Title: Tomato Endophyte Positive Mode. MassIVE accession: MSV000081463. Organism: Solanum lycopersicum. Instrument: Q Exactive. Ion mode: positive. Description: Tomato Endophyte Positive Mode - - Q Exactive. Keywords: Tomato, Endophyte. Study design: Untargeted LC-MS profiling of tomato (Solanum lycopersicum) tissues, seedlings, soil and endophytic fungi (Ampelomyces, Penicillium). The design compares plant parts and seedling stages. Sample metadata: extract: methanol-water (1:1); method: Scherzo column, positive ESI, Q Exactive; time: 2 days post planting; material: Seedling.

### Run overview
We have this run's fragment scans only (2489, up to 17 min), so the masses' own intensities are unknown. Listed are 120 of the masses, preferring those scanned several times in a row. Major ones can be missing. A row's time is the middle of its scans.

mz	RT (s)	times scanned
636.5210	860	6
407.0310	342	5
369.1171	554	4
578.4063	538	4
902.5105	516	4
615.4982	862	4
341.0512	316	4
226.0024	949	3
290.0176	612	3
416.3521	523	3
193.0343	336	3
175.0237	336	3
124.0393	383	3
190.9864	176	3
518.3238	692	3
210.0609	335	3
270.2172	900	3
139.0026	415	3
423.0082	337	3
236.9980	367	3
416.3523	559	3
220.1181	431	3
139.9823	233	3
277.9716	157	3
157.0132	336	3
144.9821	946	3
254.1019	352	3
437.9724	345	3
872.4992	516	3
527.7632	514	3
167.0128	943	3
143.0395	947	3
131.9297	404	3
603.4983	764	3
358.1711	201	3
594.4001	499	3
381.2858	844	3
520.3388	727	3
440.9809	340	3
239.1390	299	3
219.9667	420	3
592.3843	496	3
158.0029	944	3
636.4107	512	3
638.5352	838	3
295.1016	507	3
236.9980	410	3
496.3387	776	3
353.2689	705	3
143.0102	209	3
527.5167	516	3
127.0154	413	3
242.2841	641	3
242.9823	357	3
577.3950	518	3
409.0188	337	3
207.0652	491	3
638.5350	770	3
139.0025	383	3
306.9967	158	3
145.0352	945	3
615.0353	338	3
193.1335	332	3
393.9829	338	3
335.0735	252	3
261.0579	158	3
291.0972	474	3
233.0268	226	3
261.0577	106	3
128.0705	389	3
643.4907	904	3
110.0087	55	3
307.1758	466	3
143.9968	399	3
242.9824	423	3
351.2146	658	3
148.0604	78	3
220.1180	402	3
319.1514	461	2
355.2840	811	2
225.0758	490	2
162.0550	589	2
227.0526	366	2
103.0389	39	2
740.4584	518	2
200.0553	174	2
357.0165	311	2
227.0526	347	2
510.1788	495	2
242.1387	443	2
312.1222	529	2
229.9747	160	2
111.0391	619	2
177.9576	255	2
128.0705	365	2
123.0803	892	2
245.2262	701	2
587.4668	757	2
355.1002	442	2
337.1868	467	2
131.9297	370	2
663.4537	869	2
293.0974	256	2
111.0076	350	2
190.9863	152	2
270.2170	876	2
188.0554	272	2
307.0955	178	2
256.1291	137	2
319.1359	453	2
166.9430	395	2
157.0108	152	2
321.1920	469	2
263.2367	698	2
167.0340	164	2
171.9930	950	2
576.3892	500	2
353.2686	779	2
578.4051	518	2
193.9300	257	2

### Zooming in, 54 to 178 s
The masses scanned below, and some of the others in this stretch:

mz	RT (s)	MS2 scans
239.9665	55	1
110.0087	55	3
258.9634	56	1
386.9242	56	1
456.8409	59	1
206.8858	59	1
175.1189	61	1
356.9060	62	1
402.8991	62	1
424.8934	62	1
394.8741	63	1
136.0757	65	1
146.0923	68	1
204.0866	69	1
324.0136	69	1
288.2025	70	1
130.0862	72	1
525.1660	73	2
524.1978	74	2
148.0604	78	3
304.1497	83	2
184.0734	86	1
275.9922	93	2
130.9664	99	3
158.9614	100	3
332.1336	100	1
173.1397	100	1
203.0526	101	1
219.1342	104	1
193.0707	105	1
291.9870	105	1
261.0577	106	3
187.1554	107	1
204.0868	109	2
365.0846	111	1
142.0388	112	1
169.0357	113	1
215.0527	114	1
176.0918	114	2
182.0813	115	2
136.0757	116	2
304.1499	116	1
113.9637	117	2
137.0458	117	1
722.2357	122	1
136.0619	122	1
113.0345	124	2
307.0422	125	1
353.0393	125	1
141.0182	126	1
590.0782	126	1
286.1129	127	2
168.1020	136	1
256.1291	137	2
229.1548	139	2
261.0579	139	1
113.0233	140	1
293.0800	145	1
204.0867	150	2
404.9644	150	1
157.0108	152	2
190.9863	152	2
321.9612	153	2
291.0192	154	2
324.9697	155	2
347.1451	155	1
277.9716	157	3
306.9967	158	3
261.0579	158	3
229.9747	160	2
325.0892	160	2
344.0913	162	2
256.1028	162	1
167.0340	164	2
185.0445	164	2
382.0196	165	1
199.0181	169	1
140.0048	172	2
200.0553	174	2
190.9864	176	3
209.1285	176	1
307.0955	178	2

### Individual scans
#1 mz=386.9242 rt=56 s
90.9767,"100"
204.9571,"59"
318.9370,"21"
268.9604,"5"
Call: Likely inorganic or metal-containing ion.

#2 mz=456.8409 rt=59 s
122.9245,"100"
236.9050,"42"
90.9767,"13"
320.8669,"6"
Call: Likely inorganic or metal-containing ion.

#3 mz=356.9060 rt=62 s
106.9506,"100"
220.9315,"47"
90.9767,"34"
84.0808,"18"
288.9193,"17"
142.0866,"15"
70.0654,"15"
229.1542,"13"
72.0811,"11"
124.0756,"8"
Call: Likely inorganic or metal-containing ion.

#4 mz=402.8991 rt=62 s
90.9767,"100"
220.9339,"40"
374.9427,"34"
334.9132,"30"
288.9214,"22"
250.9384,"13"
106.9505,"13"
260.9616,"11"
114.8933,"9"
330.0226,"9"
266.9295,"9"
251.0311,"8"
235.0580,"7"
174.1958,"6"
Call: Likely inorganic or metal-containing ion.

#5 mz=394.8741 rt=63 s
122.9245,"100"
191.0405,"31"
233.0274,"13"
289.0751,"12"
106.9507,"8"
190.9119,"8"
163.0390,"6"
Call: Likely inorganic or metal-containing ion.

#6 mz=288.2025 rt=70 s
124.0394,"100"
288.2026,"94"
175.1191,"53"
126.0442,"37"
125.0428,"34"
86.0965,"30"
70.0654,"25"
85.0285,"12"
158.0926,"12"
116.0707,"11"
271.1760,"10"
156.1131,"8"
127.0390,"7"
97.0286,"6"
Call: [M+H]+ of C12H25N5O3; a weak lead is isoleucylarginine, CCC(C)C(N)C(=O)NC(CCCN=C(N)N)C(=O)O or something close to it. Likely class: Carboxylic acids and derivatives.
Chance of each structure for C12H25N5O3 [M+H]+: isoleucylarginine, CCC(C)C(N)C(=O)NC(CCCN=C(N)N)C(=O)O 0.23; LR dipeptide, CC(C)CC(N)C(=O)NC(CCCN=C(N)N)C(=O)O 0.07; something else 0.70
Peak assignments: 70.0654 C4H8N+; 85.0285 C4H5O2+; 86.0965 C5H12N+; 97.0286 C5H5O2+; 116.0707 C5H10NO2+; 124.0394 C6H6NO2+; 127.0390 C6H7O3+; 156.1131 C7H14N3O+; 158.0926 C6H12N3O2+; 175.1191 C6H15N4O2+; 271.1760 C12H23N4O3+; 288.2026 C12H26N5O3+ (precursor)

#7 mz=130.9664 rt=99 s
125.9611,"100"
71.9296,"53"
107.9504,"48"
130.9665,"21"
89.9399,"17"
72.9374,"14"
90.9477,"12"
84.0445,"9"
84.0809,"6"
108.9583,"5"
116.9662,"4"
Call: Likely inorganic or metal-containing ion.

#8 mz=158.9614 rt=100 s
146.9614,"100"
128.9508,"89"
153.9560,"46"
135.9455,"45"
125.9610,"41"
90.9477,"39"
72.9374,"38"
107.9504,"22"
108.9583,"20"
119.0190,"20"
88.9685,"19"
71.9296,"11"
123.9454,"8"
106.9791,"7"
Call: Likely salt cluster ion.

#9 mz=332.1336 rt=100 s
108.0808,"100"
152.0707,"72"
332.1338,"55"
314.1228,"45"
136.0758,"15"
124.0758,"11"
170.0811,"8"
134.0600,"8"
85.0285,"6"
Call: [M+H]+ of C14H21NO8; a weak lead is Pyridoxine + O-Hex, Cc1ncc(COC2OC(CO)C(O)C(O)C2O)c(CO)c1O or something close to it. Likely class: Pyridines and derivatives.
Chance of each structure for C14H21NO8 [M+H]+: Pyridoxine + O-Hex, Cc1ncc(COC2OC(CO)C(O)C(O)C2O)c(CO)c1O 0.24; Cc1ncc(COCC2OC(O)C(O)C(O)C2O)c(CO)c1O 0.06; Cc1ncc(COC2(CO)OC(CO)C(O)C2O)c(CO)c1O 0.04; something else 0.66
Peak assignments: 85.0285 C4H5O2+; 108.0808 C7H10N+; 124.0758 C7H10NO+; 134.0600 C8H8NO+; 136.0758 C8H10NO+; 152.0707 C8H10NO2+; 170.0811 C8H12NO3+; 314.1228 C14H20NO7+; 332.1338 C14H22NO8+ (precursor)

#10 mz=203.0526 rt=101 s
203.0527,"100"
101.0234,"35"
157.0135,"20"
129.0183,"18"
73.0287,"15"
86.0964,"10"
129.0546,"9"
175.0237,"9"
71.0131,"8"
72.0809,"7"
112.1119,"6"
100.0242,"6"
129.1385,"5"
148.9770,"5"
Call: By mass alone: 157.0135 C6H5O5+, 73.0287 C3H5O2+. No formula scored well. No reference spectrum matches.

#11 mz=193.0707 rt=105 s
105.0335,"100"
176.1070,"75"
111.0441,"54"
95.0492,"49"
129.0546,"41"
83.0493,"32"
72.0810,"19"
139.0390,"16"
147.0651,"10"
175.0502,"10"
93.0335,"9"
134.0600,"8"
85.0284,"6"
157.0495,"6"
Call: The ion is C7H13O6+. Likely class: Organooxygen compounds.
Peak assignments: 83.0493 C5H7O+; 85.0284 C4H5O2+; 93.0335 C6H5O+; 95.0492 C6H7O+; 111.0441 C6H7O2+; 129.0546 C6H9O3+; 139.0390 C7H7O3+; 147.0651 C6H11O4+; 157.0495 C7H9O4+

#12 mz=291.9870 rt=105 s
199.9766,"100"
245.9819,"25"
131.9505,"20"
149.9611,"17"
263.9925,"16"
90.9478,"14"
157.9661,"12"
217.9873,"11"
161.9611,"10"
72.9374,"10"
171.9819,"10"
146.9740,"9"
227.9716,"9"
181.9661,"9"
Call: Likely inorganic or metal-containing ion.

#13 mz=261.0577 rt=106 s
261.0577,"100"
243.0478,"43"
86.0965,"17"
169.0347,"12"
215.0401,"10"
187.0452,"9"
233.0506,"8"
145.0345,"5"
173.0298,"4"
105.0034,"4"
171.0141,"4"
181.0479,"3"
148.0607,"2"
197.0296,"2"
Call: Precursor loses H2O to 243.0478. No formula scored well. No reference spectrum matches.

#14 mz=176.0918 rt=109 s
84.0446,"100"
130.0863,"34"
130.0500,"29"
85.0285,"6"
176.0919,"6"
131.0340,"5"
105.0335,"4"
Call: [M+H]+ of C7H13NO4, probably Poly(gamma-ethyl L-glutamate), CCOC(=O)CCC(N)C(=O)O. Likely class: Carboxylic acids and derivatives.
Chance of each structure for C7H13NO4 [M+H]+: Poly(gamma-ethyl L-glutamate), CCOC(=O)CCC(N)C(=O)O 0.77; something else 0.23
Peak assignments: 84.0446 C4H6NO+; 85.0285 C4H5O2+; 105.0335 C7H5O+; 130.0500 C5H8NO3+; 130.0863 C6H12NO2+; 131.0340 C5H7O4+; 176.0919 C7H14NO4+ (precursor)

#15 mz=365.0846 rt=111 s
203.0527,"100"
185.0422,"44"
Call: [M+Na]+ of C15H18O9; a weak lead is Caffeic acid hexoside, O=C(C=Cc1ccc(O)c(O)c1)OC1OC(CO)C(O)C(O)C1O or something close to it.
Chance of each structure for C15H18O9 [M+Na]+: Caffeic acid hexoside, O=C(C=Cc1ccc(O)c(O)c1)OC1OC(CO)C(O)C(O)C1O 0.22; something else 0.78
Peak assignments: 185.0422 C6H10NaO5+; 203.0527 C6H12NaO6+

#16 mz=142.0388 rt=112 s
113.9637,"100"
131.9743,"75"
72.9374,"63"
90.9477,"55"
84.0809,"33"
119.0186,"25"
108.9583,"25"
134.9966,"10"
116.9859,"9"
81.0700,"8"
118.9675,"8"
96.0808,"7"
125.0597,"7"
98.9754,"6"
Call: No formula scored well. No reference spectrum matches.

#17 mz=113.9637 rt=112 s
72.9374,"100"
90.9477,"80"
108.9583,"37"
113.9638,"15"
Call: Likely iron adduct ion: FeC2H4NO+.

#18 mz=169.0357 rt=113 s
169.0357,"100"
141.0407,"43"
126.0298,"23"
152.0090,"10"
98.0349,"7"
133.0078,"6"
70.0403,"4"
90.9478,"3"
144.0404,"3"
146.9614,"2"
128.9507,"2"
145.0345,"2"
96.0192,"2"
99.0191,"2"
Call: [M+H]+ of C5H4N4O3, probably Uric acid, O=c1[nH]c(=O)c2[nH]c(O)nc2[nH]1.
Chance of each structure for C5H4N4O3 [M+H]+: Uric acid, O=c1[nH]c(=O)c2[nH]c(O)nc2[nH]1 0.87; 2,4-dihydro-1H-pyrazolo[4,3-d]pyrimidine-3,5,7-trione, O=c1[nH]c(=O)c2[nH][nH]c(=O)c2[nH]1 0.04; something else 0.09
Peak assignments: 96.0192 C3H2N3O+; 98.0349 C3H4N3O+; 99.0191 C3H3N2O2+; 126.0298 C4H4N3O2+; 141.0407 C4H5N4O2+; 169.0357 C5H5N4O3+ (precursor)

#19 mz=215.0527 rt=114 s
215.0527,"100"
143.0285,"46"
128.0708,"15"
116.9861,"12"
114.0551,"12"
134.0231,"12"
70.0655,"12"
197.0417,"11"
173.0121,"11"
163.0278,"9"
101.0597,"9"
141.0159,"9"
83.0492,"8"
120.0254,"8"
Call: Precursor loses H2O to 197.0417. By mass alone: 101.0597 C5H9O2+, 83.0492 C5H7O+. No formula scored well. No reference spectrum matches.

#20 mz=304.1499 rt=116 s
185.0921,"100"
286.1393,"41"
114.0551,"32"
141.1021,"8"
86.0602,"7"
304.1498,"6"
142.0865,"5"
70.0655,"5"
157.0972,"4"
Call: [M+H]+ of C12H21N3O6, probably Nicotianamine, NC(CCNC(CCN1CCC1C(=O)O)C(=O)O)C(=O)O. Likely class: Carboxylic acids and derivatives.
Chance of each structure for C12H21N3O6 [M+H]+: Nicotianamine, NC(CCNC(CCN1CCC1C(=O)O)C(=O)O)C(=O)O 0.76; something else 0.24
Peak assignments: 70.0655 C4H8N+; 86.0602 C4H8NO+; 114.0551 C5H8NO2+ (piece *CN1CCC1C(=O)O); 141.1021 C7H13N2O+; 142.0865 C7H12NO2+; 157.0972 C7H13N2O2+; 185.0921 C8H13N2O3+; 286.1393 C12H20N3O5+; 304.1498 C12H22N3O6+ (precursor)

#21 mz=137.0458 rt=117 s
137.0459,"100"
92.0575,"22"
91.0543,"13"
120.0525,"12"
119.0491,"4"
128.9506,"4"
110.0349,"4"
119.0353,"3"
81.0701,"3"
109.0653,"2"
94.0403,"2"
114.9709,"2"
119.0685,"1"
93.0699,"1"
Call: Likely formula C5H4N4O ([M+H]+, ion C5H5N4O+).

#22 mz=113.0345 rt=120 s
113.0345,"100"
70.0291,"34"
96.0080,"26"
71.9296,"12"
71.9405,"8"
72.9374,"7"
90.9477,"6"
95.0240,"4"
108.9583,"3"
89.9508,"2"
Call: [M+H]+ of C4H4N2O2, probably Uracil, O=c1cc[nH]c(=O)[nH]1.
Chance of each structure for C4H4N2O2 [M+H]+: Uracil, O=c1cc[nH]c(=O)[nH]1 0.84; something else 0.16
Peak assignments: 70.0291 C3H4NO+; 95.0240 C4H3N2O+; 96.0080 C4H2NO2+; 113.0345 C4H5N2O2+ (precursor)

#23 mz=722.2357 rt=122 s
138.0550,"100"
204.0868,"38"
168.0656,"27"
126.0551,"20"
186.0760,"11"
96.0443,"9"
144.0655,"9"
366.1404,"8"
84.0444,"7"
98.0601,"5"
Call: [M+H]+ of C26H43NO22; a weak lead is CC(=O)NC1C(O)OC(CO)C(O)C1OC1OC(C(=O)O)C(OC2OC(CO)C(OC3OC(CO)C(O)C(O)C3O)C(O)C2O)C(O)C1O or something close to it. Likely class: Organooxygen compounds.
Peak assignments: 84.0444 C4H6NO+; 96.0443 C5H6NO+; 98.0601 C5H8NO+; 126.0551 C6H8NO2+; 138.0550 C7H8NO2+; 144.0655 C6H10NO3+; 168.0656 C8H10NO3+; 186.0760 C8H12NO4+; 204.0868 C8H14NO5+; 366.1404 C14H24NO10+

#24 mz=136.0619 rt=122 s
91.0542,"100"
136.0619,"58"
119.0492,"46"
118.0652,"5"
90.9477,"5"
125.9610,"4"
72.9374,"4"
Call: The ion is C5H6N5+. Some main peaks are unassigned, so the spectrum may be mixed.

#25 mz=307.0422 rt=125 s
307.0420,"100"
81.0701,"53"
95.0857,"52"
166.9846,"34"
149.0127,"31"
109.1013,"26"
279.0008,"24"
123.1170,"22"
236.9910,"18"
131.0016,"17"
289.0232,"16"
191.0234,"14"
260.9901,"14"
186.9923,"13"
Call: Ion formula probably C9H16KO9+. This ion alone may not settle the call.

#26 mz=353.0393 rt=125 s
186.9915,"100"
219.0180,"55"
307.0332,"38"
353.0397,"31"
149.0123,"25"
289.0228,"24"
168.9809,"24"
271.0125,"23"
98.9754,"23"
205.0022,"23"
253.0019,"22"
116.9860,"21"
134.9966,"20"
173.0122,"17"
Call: Likely metal adduct ion.

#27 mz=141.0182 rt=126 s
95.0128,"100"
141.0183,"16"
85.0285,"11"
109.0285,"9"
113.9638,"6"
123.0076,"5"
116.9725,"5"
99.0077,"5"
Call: Likely formula C6H4O4 ([M+H]+, ion C6H5O4+).
Chance of each structure for C6H4O4 [M+H]+: 2-(furan-2-yl)-2-oxoacetic acid, O=C(O)C(=O)c1ccco1 0.13; something else 0.87
Peak assignments: 85.0285 C4H5O2+; 95.0128 C5H3O2+; 99.0077 C4H3O3+; 141.0183 C6H5O4+ (precursor)

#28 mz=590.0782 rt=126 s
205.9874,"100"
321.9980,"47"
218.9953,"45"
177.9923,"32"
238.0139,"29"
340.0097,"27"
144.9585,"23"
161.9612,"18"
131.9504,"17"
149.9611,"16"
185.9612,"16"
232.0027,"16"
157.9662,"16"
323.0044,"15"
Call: Ranked ion formulas (unconfirmed): C17H26N3O16P2+ 0.80. If right, neutral C17H25N3O16P2, [M+H]+. Under C17H26N3O16P2+: peaks explained: 232.0027 C6H8N3O3P2+, 205.9874 C4H6N3O3P2+. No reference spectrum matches.

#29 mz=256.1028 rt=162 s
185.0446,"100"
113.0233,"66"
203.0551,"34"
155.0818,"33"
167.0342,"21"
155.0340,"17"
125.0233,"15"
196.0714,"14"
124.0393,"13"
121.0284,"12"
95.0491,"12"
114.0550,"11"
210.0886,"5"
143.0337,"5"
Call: Ion formula probably C8H18NO8+.
Peak assignments: 95.0491 C6H7O+; 113.0233 C5H5O3+; 114.0550 C5H8NO2+; 121.0284 C7H5O2+; 124.0393 C6H6NO2+; 125.0233 C6H5O3+; 143.0337 C6H7O4+; 155.0340 C7H7O4+; 167.0342 C8H7O4+; 185.0446 C8H9O5+; 203.0551 C8H11O6+

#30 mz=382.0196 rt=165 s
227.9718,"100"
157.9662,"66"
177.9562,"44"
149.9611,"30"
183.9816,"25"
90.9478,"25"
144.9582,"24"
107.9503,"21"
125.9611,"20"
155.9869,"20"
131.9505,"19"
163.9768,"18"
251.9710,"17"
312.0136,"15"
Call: Likely inorganic or metal-containing ion.

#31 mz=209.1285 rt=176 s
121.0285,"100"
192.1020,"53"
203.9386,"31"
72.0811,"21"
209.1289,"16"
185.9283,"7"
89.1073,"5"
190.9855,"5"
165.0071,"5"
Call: Ion formula probably C11H17N2O2+. This scan alone may not settle the call.
Peak assignments: 72.0811 C4H10N+; 89.1073 C4H13N2+; 121.0285 C7H5O2+; 192.1020 C11H14NO2+; 209.1289 C11H17N2O2+ (precursor)

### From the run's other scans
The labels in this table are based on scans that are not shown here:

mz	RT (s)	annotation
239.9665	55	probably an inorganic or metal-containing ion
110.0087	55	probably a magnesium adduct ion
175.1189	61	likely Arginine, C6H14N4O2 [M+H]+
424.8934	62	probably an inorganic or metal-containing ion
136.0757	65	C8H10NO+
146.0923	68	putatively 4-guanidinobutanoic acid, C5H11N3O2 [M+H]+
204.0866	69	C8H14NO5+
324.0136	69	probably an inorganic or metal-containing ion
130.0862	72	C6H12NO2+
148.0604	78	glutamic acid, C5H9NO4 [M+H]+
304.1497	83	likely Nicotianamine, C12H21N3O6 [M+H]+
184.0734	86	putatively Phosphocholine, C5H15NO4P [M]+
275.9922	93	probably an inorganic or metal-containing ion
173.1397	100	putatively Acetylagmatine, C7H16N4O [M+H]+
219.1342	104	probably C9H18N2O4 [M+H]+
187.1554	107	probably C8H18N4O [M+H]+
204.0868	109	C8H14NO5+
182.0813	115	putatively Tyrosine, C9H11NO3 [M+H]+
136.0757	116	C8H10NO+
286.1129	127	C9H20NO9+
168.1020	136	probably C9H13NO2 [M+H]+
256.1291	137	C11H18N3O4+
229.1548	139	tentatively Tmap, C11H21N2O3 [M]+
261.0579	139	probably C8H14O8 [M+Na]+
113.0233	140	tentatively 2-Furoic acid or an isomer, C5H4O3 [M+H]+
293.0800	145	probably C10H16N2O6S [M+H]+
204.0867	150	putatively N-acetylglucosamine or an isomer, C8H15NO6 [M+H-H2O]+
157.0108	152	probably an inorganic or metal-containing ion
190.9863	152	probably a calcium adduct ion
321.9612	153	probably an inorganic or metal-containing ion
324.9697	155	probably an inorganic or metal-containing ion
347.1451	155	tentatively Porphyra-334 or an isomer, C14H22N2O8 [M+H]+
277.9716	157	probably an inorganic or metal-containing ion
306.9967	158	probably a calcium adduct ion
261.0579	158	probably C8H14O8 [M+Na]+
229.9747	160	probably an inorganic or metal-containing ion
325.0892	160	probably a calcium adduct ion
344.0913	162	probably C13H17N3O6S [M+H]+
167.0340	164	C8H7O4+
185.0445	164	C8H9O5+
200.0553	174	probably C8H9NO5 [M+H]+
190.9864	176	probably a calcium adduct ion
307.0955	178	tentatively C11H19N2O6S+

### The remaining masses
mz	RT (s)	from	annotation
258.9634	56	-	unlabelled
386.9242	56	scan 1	probably an inorganic or metal-containing ion
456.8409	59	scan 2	probably an inorganic or metal-containing ion
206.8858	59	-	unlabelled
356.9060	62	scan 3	probably an inorganic or metal-containing ion
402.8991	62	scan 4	probably an inorganic or metal-containing ion
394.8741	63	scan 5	probably an inorganic or metal-containing ion
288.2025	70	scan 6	tentatively isoleucylarginine or an isomer, C12H25N5O3 [M+H]+
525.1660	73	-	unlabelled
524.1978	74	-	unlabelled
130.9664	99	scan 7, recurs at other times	probably an inorganic or metal-containing ion (perhaps background, or a peak's tail)
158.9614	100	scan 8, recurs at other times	probably a salt cluster ion (perhaps background, or a peak's tail)
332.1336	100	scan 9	tentatively Pyridoxine + O-Hex or an isomer, C14H21NO8 [M+H]+
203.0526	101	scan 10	unlabelled
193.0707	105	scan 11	C7H13O6+
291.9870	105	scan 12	probably an inorganic or metal-containing ion
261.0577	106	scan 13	unlabelled
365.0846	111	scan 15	tentatively Caffeic acid hexoside or an isomer, C15H18O9 [M+Na]+
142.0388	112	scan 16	unlabelled
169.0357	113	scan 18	likely Uric acid, C5H4N4O3 [M+H]+
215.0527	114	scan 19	unlabelled
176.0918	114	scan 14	likely Poly(gamma-ethyl L-glutamate), C7H13NO4 [M+H]+
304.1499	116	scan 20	likely Nicotianamine, C12H21N3O6 [M+H]+
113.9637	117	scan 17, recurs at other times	probably an iron adduct ion (perhaps background, or a peak's tail)
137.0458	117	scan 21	probably C5H4N4O [M+H]+
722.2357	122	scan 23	tentatively CC(=O)NC1C(O)OC(CO)C(O)C1OC1OC(C(=O)O)C(OC2OC(CO)C(OC3OC(CO)C(O)C(O)C3O)C(O)C2O)C(O)C1O or an isomer, C26H43NO22 [M+H]+
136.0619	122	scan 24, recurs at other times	probably C5H6N5+ (the spectrum may be mixed) (perhaps background, or a peak's tail)
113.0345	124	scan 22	likely Uracil, C4H4N2O2 [M+H]+
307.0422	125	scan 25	tentatively C9H16KO9+
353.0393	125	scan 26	probably a metal adduct ion
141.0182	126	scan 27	probably C6H4O4 [M+H]+
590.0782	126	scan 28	unlabelled
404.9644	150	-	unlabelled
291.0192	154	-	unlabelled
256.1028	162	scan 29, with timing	probably [M+NH4]+ of the molecule that gives 261.0579 (C8H14O8)
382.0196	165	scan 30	probably an inorganic or metal-containing ion
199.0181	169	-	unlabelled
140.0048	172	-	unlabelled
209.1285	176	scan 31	tentatively C11H17N2O2+

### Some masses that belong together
- At 158 s, 2 masses probably come from one molecule, C8H14O8: 261.0579 [M+Na]+ and 256.1028 [M+NH4]+.